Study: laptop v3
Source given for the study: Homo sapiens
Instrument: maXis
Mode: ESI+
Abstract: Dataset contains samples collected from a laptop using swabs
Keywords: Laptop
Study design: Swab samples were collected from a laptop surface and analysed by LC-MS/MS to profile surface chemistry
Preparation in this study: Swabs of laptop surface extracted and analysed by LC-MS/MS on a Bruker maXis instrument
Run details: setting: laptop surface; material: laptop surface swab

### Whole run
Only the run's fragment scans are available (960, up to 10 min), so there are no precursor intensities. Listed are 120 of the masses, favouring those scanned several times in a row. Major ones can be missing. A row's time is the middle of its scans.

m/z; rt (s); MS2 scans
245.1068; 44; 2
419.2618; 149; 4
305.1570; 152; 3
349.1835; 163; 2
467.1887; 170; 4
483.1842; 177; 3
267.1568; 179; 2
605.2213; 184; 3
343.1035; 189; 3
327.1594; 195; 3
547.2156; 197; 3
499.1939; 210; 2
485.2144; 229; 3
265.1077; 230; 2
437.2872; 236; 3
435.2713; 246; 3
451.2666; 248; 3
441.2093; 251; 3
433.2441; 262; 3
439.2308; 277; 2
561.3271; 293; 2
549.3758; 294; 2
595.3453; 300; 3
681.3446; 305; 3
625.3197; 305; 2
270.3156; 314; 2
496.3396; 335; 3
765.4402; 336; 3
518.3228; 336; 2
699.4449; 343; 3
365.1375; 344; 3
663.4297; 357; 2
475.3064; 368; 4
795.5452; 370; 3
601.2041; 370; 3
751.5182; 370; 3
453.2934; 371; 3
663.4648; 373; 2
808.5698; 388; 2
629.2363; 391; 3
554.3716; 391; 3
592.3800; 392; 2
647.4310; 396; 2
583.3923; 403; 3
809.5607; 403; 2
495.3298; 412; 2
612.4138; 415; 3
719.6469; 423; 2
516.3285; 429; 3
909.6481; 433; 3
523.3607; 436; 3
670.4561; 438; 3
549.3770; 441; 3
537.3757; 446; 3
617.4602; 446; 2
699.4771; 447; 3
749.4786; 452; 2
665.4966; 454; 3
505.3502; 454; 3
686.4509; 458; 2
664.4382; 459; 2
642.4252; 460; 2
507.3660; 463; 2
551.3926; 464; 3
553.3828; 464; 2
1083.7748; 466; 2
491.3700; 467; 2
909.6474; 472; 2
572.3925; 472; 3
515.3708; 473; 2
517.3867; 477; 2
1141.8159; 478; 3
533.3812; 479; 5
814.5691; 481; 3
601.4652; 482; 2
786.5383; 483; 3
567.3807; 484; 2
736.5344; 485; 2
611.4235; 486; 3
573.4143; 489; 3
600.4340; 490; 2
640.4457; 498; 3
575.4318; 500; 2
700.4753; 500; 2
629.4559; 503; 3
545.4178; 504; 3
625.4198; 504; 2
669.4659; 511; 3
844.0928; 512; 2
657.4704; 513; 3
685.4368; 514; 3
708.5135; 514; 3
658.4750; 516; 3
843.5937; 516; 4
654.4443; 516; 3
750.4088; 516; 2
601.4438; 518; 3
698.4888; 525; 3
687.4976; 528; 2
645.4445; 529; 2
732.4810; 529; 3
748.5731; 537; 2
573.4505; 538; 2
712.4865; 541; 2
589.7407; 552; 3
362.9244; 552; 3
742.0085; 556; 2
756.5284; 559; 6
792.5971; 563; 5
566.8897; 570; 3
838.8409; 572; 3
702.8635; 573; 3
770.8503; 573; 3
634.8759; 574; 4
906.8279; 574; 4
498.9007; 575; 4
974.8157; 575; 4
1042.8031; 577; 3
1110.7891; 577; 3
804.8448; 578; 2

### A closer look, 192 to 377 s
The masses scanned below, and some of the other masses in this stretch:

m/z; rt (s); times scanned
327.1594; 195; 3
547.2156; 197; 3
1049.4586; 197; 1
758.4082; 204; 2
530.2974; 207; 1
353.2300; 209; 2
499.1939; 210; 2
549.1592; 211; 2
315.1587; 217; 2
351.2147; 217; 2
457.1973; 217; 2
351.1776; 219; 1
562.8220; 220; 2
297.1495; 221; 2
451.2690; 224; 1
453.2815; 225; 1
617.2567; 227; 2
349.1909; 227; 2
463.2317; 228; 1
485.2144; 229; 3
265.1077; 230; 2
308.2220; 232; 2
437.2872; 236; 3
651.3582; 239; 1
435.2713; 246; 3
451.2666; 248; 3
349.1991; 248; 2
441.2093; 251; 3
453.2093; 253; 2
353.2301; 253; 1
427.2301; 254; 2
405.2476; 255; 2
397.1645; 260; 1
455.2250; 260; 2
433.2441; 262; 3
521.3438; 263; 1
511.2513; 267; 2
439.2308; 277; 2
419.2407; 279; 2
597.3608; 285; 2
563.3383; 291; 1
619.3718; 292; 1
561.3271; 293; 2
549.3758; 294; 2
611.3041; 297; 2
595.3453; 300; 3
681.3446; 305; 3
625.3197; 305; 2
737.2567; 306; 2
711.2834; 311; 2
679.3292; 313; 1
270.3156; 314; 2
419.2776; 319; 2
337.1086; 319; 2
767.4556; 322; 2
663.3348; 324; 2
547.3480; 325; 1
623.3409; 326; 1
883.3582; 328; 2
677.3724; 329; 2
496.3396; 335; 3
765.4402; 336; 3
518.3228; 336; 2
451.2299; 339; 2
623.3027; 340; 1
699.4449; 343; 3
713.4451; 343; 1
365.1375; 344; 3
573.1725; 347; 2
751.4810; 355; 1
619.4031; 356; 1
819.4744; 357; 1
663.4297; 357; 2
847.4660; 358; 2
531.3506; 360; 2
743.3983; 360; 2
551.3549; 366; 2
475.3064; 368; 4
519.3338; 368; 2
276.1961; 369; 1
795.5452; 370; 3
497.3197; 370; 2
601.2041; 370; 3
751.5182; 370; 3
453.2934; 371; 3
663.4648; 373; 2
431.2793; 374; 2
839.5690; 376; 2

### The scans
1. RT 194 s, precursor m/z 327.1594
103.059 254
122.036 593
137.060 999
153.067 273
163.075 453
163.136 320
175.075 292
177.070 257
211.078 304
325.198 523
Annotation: Likely formula C20H22O4 ([M+H]+, ion C20H23O4+). Some main peaks are unassigned, so the spectrum may be mixed.

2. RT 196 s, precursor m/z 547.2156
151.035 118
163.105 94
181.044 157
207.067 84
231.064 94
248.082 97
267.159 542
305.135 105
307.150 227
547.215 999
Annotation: Unknown.

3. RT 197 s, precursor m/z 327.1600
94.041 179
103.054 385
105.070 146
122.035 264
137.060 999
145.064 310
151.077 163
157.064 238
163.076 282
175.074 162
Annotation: Ion formula C20H23O4+; adduct and structure open. Confidence 1.00.
Peaks: 94.041 = C6H6O+•; 103.054 = C8H7+; 105.070 = C8H9+; 137.060 = C8H9O2+; 145.064 = C10H9O+; 157.064 = C11H9O+; 163.076 = C10H11O2+

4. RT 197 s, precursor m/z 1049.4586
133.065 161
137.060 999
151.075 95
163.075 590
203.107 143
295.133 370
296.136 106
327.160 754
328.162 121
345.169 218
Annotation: Ion formula probably C52H73O22+. Confidence 0.89.
Peaks: 133.065 = C9H9O+; 137.060 = C8H9O2+; 151.075 = C9H11O2+; 163.075 = C10H11O2+; 203.107 = C13H15O2+; 295.133 = C19H19O3+; 327.160 = C20H23O4+; 345.169 = C20H25O5+

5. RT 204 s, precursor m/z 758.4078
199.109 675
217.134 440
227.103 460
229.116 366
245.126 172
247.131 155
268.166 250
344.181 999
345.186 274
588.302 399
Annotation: Likely formula C37H55N7O10 ([M+H]+, ion C37H56N7O10+). Confidence 0.78.
Possible structures for C37H55N7O10 [M+H]+ (probability): CC(NC(=O)C(N)C(C)C)C(=O)N1CCCC1C(=O)NC(Cc1ccccc1)C(=O)N1CCCC1C(=O)NC(CCC(=O)O)C(=O)NC(C(=O)O)C(C)C (in silico), p=15%; not listed, p=85%
Peaks: 199.109 = C12H13N3+•; 217.134 = C13H17N2O+; 229.116 = C5H17N4O6+; 268.166 = C13H22N3O3+

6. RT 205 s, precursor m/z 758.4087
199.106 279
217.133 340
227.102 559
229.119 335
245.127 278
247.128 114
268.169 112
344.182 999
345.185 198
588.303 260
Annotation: Likely formula C37H55N7O10 ([M+H]+, ion C37H56N7O10+). Confidence 0.84. Likely class: Carboxylic acids and derivatives.
Possible structures for C37H55N7O10 [M+H]+ (probability): CC(NC(=O)C(N)C(C)C)C(=O)N1CCCC1C(=O)NC(Cc1ccccc1)C(=O)N1CCCC1C(=O)NC(CCC(=O)O)C(=O)NC(C(=O)O)C(C)C (in silico), p=22%; not listed, p=78%
Peaks: 217.133 = C13H17N2O+; 227.102 = C10H15N2O4+; 247.128 = C10H19N2O5+; 268.169 = C18H22NO+

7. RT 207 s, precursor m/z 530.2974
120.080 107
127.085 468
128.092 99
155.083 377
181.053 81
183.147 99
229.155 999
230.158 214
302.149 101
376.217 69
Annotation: Ion formula probably C27H40N5O6+. Confidence 0.57.
Possible structures for C27H39N5O6 [M+H]+ (probability): CCC(C)C(NC(=O)C1CCCN1C(=O)C(Cc1ccccc1)NC(=O)C1CCCN1C(=O)CN)C(=O)O, p=20%; CC(C)CC(NC(=O)C1CCCN1C(=O)C(Cc1ccccc1)NC(=O)C1CCCN1C(=O)CN)C(=O)O, p=7%; CCC(C)C(NC(=O)C1CCCN1C(=O)CNC(=O)C1CCCN1C(=O)C(N)Cc1ccccc1)C(=O)O, p=4%; not listed, p=69%
Peaks: 120.080 = C8H10N+; 229.155 = C11H21N2O3+; 302.149 = C16H20N3O3+; 376.217 = C15H30N5O6+

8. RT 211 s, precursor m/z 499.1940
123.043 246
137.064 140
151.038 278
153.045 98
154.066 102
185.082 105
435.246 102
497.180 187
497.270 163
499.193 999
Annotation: Ion formula probably C25H32NaO9+.

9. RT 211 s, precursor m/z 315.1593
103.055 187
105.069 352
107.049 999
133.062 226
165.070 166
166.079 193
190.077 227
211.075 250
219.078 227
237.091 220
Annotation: Likely formula C19H22O4 ([M+H]+, ion C19H23O4+). Confidence 0.80.
Possible structures for C19H22O4 [M+H]+ (probability): Platyphyllonol, O=C(CCc1ccc(O)cc1)CC(O)CCc1ccc(O)cc1, p=15%; not listed, p=85%
Peaks: 103.055 = C8H7+; 105.069 = C8H9+; 107.049 = C7H7O+; 165.070 = C13H9+; 211.075 = C14H11O2+; 237.091 = C16H13O2+

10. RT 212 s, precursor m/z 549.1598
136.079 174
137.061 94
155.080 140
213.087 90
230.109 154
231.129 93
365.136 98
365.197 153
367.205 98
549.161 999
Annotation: Ion formula probably C24H30NaO13+. A better scan would help confirm this.

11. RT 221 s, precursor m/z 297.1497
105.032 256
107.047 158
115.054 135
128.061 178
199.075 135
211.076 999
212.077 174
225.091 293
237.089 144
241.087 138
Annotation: Comes out with scan 9, and together they fit one molecule, C19H22O4, as [M+H]+ there and [M+H-H2O]+ here. That would make the ion C19H21O3+.
Peaks: 115.054 = C9H7+; 128.061 = C10H8+•; 199.075 = C13H11O2+ (C6H10O lost); 211.076 = C14H11O2+ (C5H10O lost); 225.091 = C15H13O2+ (C4H8O lost); 241.087 = C15H13O3+ (C4H8 lost)

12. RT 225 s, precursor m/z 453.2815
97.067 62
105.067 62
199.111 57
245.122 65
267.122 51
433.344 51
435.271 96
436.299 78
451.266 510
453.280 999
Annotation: Neutral losses: H2O to 435.271.

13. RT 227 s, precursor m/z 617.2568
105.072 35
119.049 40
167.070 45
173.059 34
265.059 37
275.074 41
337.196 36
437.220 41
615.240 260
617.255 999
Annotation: Ion formula probably C30H42NaO12+. A better scan would help confirm this.

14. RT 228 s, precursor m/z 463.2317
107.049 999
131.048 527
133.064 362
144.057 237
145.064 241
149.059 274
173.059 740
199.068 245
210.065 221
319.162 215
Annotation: [M+H]+ of C25H34O8; a weak lead is OCC1OC(OC(CCCCc2ccc(O)cc2)CCc2ccc(O)cc2)C(O)C(O)C1O or something close to it.

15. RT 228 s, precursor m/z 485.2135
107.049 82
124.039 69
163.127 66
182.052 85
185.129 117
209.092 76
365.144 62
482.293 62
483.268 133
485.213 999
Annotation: Comes out with scan 14, and the two masses fit one molecule, C25H34O8, as [M+H]+ there and [M+Na]+ here. So this ion is probably C25H34NaO8+.

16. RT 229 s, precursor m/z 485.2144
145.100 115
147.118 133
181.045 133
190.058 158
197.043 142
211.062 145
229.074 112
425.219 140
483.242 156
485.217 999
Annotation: Elutes with scan 14, and the two masses fit one molecule, C25H34O8, as [M+H]+ there and [M+Na]+ here. That would make the ion C25H34NaO8+.

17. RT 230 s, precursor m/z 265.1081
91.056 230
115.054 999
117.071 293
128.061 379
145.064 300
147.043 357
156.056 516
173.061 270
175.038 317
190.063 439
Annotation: Likely formula C14H16O5 ([M+H]+, ion C14H17O5+). Confidence 0.75.
Possible structures for C14H16O5 [M+H]+ (probability): COC(=O)C=CC=Cc1cc(OC)c(O)c(OC)c1, p=10%; not listed, p=90%
Peaks: 115.054 = C9H7+; 117.071 = C9H9+; 145.064 = C10H9O+; 147.043 = C9H7O2+; 156.056 = C11H8O+•; 175.038 = C10H7O3+ (C4H10O2 lost); 190.063 = C11H10O3+•

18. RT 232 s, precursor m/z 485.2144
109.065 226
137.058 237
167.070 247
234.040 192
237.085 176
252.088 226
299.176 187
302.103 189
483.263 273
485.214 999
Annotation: Elutes with scan 14, and the two masses fit one molecule, C25H34O8, as [M+H]+ there and [M+Na]+ here. So this ion is probably C25H34NaO8+.

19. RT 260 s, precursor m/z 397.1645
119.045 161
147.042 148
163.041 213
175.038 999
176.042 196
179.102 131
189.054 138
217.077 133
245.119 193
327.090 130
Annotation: Ion formula probably C23H25O6+. A better scan would help confirm this. Some main peaks are unassigned, so the spectrum may be mixed.

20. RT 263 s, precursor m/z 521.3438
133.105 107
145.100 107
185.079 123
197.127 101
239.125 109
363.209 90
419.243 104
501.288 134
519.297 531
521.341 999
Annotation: Small ions: 145.100 C11H13+.

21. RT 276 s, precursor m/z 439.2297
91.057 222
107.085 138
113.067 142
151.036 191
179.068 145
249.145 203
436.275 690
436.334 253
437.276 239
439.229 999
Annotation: Small ions: 107.085 C8H11+.

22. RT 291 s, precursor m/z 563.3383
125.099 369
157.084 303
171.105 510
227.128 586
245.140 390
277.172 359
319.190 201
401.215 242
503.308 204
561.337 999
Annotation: No confident match or formula.

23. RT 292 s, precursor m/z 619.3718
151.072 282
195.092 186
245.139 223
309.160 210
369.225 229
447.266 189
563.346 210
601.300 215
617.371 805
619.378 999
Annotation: No confident match or formula.

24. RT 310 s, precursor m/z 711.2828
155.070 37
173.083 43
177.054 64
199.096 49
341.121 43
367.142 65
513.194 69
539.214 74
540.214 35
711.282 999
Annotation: Ion formula probably C32H48NaO16+. Confidence 0.57.
Peaks: 155.070 = C8H11O3+; 177.054 = C10H9O3+; 199.096 = C10H15O4+; 539.214 = C26H35O12+; 540.214 = C24H37NaO12+•; 711.282 = C32H48NaO16+ (precursor)

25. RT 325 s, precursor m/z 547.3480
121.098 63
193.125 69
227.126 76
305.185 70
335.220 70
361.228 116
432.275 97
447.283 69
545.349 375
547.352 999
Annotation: Not annotated.

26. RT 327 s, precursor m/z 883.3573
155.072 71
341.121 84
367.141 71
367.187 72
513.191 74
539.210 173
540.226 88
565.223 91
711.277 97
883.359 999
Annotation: Unassigned.

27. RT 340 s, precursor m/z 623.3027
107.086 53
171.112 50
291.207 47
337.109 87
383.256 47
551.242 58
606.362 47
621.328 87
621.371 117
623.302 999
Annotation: Ion formula probably C30H48NaO12+. Another ion of the same compound would help confirm this.

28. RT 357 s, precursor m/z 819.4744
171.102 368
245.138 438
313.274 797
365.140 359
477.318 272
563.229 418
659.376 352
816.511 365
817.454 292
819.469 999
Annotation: Small ions: 171.102 C9H15O3+.

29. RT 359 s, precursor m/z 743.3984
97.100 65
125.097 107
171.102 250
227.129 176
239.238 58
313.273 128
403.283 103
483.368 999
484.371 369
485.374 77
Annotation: A weak lead: PI 25:1;O2, C34H63O15P, [M+H]+. Confidence 0.64.
Peaks: 171.102 = C9H15O3+; 227.129 = C12H19O4+; 239.238 = C16H31O+; 313.273 = C19H37O3+; 403.283 = C25H39O4+; 483.368 = C28H51O6+

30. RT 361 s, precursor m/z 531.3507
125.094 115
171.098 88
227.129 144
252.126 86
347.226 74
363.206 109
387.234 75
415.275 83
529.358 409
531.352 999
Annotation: Ion formula probably C28H51O9+. This spectrum alone may not be enough to confirm it.

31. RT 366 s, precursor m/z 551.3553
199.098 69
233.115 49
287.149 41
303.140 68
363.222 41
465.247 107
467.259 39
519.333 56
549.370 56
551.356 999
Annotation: No confident match or formula.

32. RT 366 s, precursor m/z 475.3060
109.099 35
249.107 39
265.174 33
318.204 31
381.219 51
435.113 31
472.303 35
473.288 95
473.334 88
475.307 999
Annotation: No annotation.

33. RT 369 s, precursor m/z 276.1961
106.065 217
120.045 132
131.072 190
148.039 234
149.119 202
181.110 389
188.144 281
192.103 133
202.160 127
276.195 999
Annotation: Likely formula C17H25NO2 ([M+H]+, ion C17H26NO2+). Confidence 0.77.
Peaks: 106.065 = C7H8N+; 120.045 = C7H6NO+; 148.039 = C8H6NO2+; 149.119 = C10H15N+•; 181.110 = C10H15NO2+•; 188.144 = C13H18N+ (C4H8O2 lost); 202.160 = C14H20N+ (C3H6O2 lost); 276.195 = C17H26NO2+ (precursor)

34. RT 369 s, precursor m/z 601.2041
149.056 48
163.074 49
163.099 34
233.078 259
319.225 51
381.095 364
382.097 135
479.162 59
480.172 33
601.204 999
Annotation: No annotation.

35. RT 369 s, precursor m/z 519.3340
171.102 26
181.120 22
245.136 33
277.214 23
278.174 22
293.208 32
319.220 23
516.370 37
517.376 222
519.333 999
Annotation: Unknown.

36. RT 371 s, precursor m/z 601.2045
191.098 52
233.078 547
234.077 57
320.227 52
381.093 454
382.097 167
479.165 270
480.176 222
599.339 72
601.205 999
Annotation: Unknown.

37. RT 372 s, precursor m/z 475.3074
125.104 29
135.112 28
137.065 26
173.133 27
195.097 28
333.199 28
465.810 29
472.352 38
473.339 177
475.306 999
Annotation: Small ions: 173.133 C13H17+, 135.112 C5H15N2O2+.

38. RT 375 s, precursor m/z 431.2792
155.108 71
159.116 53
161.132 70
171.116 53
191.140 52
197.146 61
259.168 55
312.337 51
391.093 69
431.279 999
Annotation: Ion formula probably C26H39O5+.

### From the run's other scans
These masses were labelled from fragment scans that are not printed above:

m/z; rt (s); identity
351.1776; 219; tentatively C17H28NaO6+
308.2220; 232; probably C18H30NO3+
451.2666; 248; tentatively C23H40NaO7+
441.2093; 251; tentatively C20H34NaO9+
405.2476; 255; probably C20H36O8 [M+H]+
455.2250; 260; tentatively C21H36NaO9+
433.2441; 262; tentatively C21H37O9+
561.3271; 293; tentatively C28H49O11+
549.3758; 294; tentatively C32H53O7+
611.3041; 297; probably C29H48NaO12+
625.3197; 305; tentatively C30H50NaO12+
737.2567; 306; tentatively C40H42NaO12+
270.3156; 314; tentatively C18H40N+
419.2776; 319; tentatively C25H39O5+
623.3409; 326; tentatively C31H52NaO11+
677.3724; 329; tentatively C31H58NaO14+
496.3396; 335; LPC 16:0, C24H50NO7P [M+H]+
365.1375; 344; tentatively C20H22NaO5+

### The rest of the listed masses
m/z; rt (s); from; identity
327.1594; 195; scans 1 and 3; probably C20H22O4 [M+H]+ (the spectrum may be mixed)
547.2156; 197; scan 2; unlabelled
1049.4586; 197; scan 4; tentatively C52H73O22+
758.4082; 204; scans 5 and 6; probably C37H55N7O10 [M+H]+
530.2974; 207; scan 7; tentatively C27H40N5O6+
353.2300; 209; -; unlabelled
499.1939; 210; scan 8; tentatively C25H32NaO9+
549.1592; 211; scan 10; tentatively C24H30NaO13+
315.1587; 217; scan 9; probably C19H22O4 [M+H]+
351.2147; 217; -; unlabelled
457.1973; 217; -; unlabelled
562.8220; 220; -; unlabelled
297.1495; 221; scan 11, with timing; probably [M+H-H2O]+ of the molecule that gives 315.1587 (C19H22O4)
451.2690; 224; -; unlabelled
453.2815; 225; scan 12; unlabelled
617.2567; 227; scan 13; tentatively C30H42NaO12+
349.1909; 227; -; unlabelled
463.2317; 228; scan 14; tentatively OCC1OC(OC(CCCCc2ccc(O)cc2)CCc2ccc(O)cc2)C(O)C(O)C1O or an isomer, C25H34O8 [M+H]+
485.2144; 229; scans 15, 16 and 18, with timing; probably [M+Na]+ of the molecule that gives 463.2317 (C25H34O8)
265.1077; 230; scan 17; probably C14H16O5 [M+H]+
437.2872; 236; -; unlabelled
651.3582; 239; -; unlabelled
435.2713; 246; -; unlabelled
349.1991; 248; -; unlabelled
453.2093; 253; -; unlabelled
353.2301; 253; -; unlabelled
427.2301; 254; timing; probably [M+Na]+ of the molecule that gives 405.2476 (C20H36O8)
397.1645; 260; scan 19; tentatively C23H25O6+ (the spectrum may be mixed)
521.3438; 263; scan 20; unlabelled
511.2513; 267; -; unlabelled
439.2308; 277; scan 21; unlabelled
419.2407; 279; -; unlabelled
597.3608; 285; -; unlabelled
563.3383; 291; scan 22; unlabelled
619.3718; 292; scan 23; unlabelled
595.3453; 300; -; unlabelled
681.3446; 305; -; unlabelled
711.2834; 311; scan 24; tentatively C32H48NaO16+
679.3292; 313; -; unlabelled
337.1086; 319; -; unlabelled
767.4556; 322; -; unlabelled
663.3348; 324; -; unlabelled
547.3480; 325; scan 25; unlabelled
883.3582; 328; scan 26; unlabelled
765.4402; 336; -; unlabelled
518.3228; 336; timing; probably [M+Na]+ of the molecule that gives 496.3396 (LPC 16:0)
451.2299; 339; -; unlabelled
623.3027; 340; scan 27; tentatively C30H48NaO12+
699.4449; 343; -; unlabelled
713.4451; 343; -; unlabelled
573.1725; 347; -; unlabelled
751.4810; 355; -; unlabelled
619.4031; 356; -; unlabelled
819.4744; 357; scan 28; unlabelled
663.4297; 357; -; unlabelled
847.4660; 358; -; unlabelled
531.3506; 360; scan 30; tentatively C28H51O9+
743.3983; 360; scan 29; tentatively PI 25:1;O2, C34H63O15P [M+H]+
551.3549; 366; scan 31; unlabelled
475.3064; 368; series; likely an ethoxylated polymer, in a series 44.026 Da apart in neutral mass
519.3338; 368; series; likely an ethoxylated polymer, in a series 44.026 Da apart in neutral mass
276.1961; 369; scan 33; probably C17H25NO2 [M+H]+
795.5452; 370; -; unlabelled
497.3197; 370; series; likely an ethoxylated polymer, in a series 44.026 Da apart in neutral mass
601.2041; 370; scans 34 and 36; unlabelled
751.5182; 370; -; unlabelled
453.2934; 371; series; likely an ethoxylated polymer, in a series 44.026 Da apart in neutral mass
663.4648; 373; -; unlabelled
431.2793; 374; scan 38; tentatively C26H39O5+, in a PEG-type series, so probably a contaminant
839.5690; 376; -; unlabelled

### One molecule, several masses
- At 217 s, 2 masses probably come from one molecule, C19H22O4: 315.1587 [M+H]+ and 297.1495 [M+H-H2O]+.
- At 228 s, 2 masses probably come from one molecule, tentatively OCC1OC(OC(CCCCc2ccc(O)cc2)CCc2ccc(O)cc2)C(O)C(O)C1O or an isomer (C25H34O8): 463.2317 [M+H]+ and 485.2144 [M+Na]+.
- At 255 s, 2 masses probably come from one molecule, C20H36O8: 405.2476 [M+H]+ and 427.2301 [M+Na]+.
- At 335 s, 2 masses probably come from one molecule, LPC 16:0 (C24H50NO7P): 496.3396 [M+H]+ and 518.3228 [M+Na]+.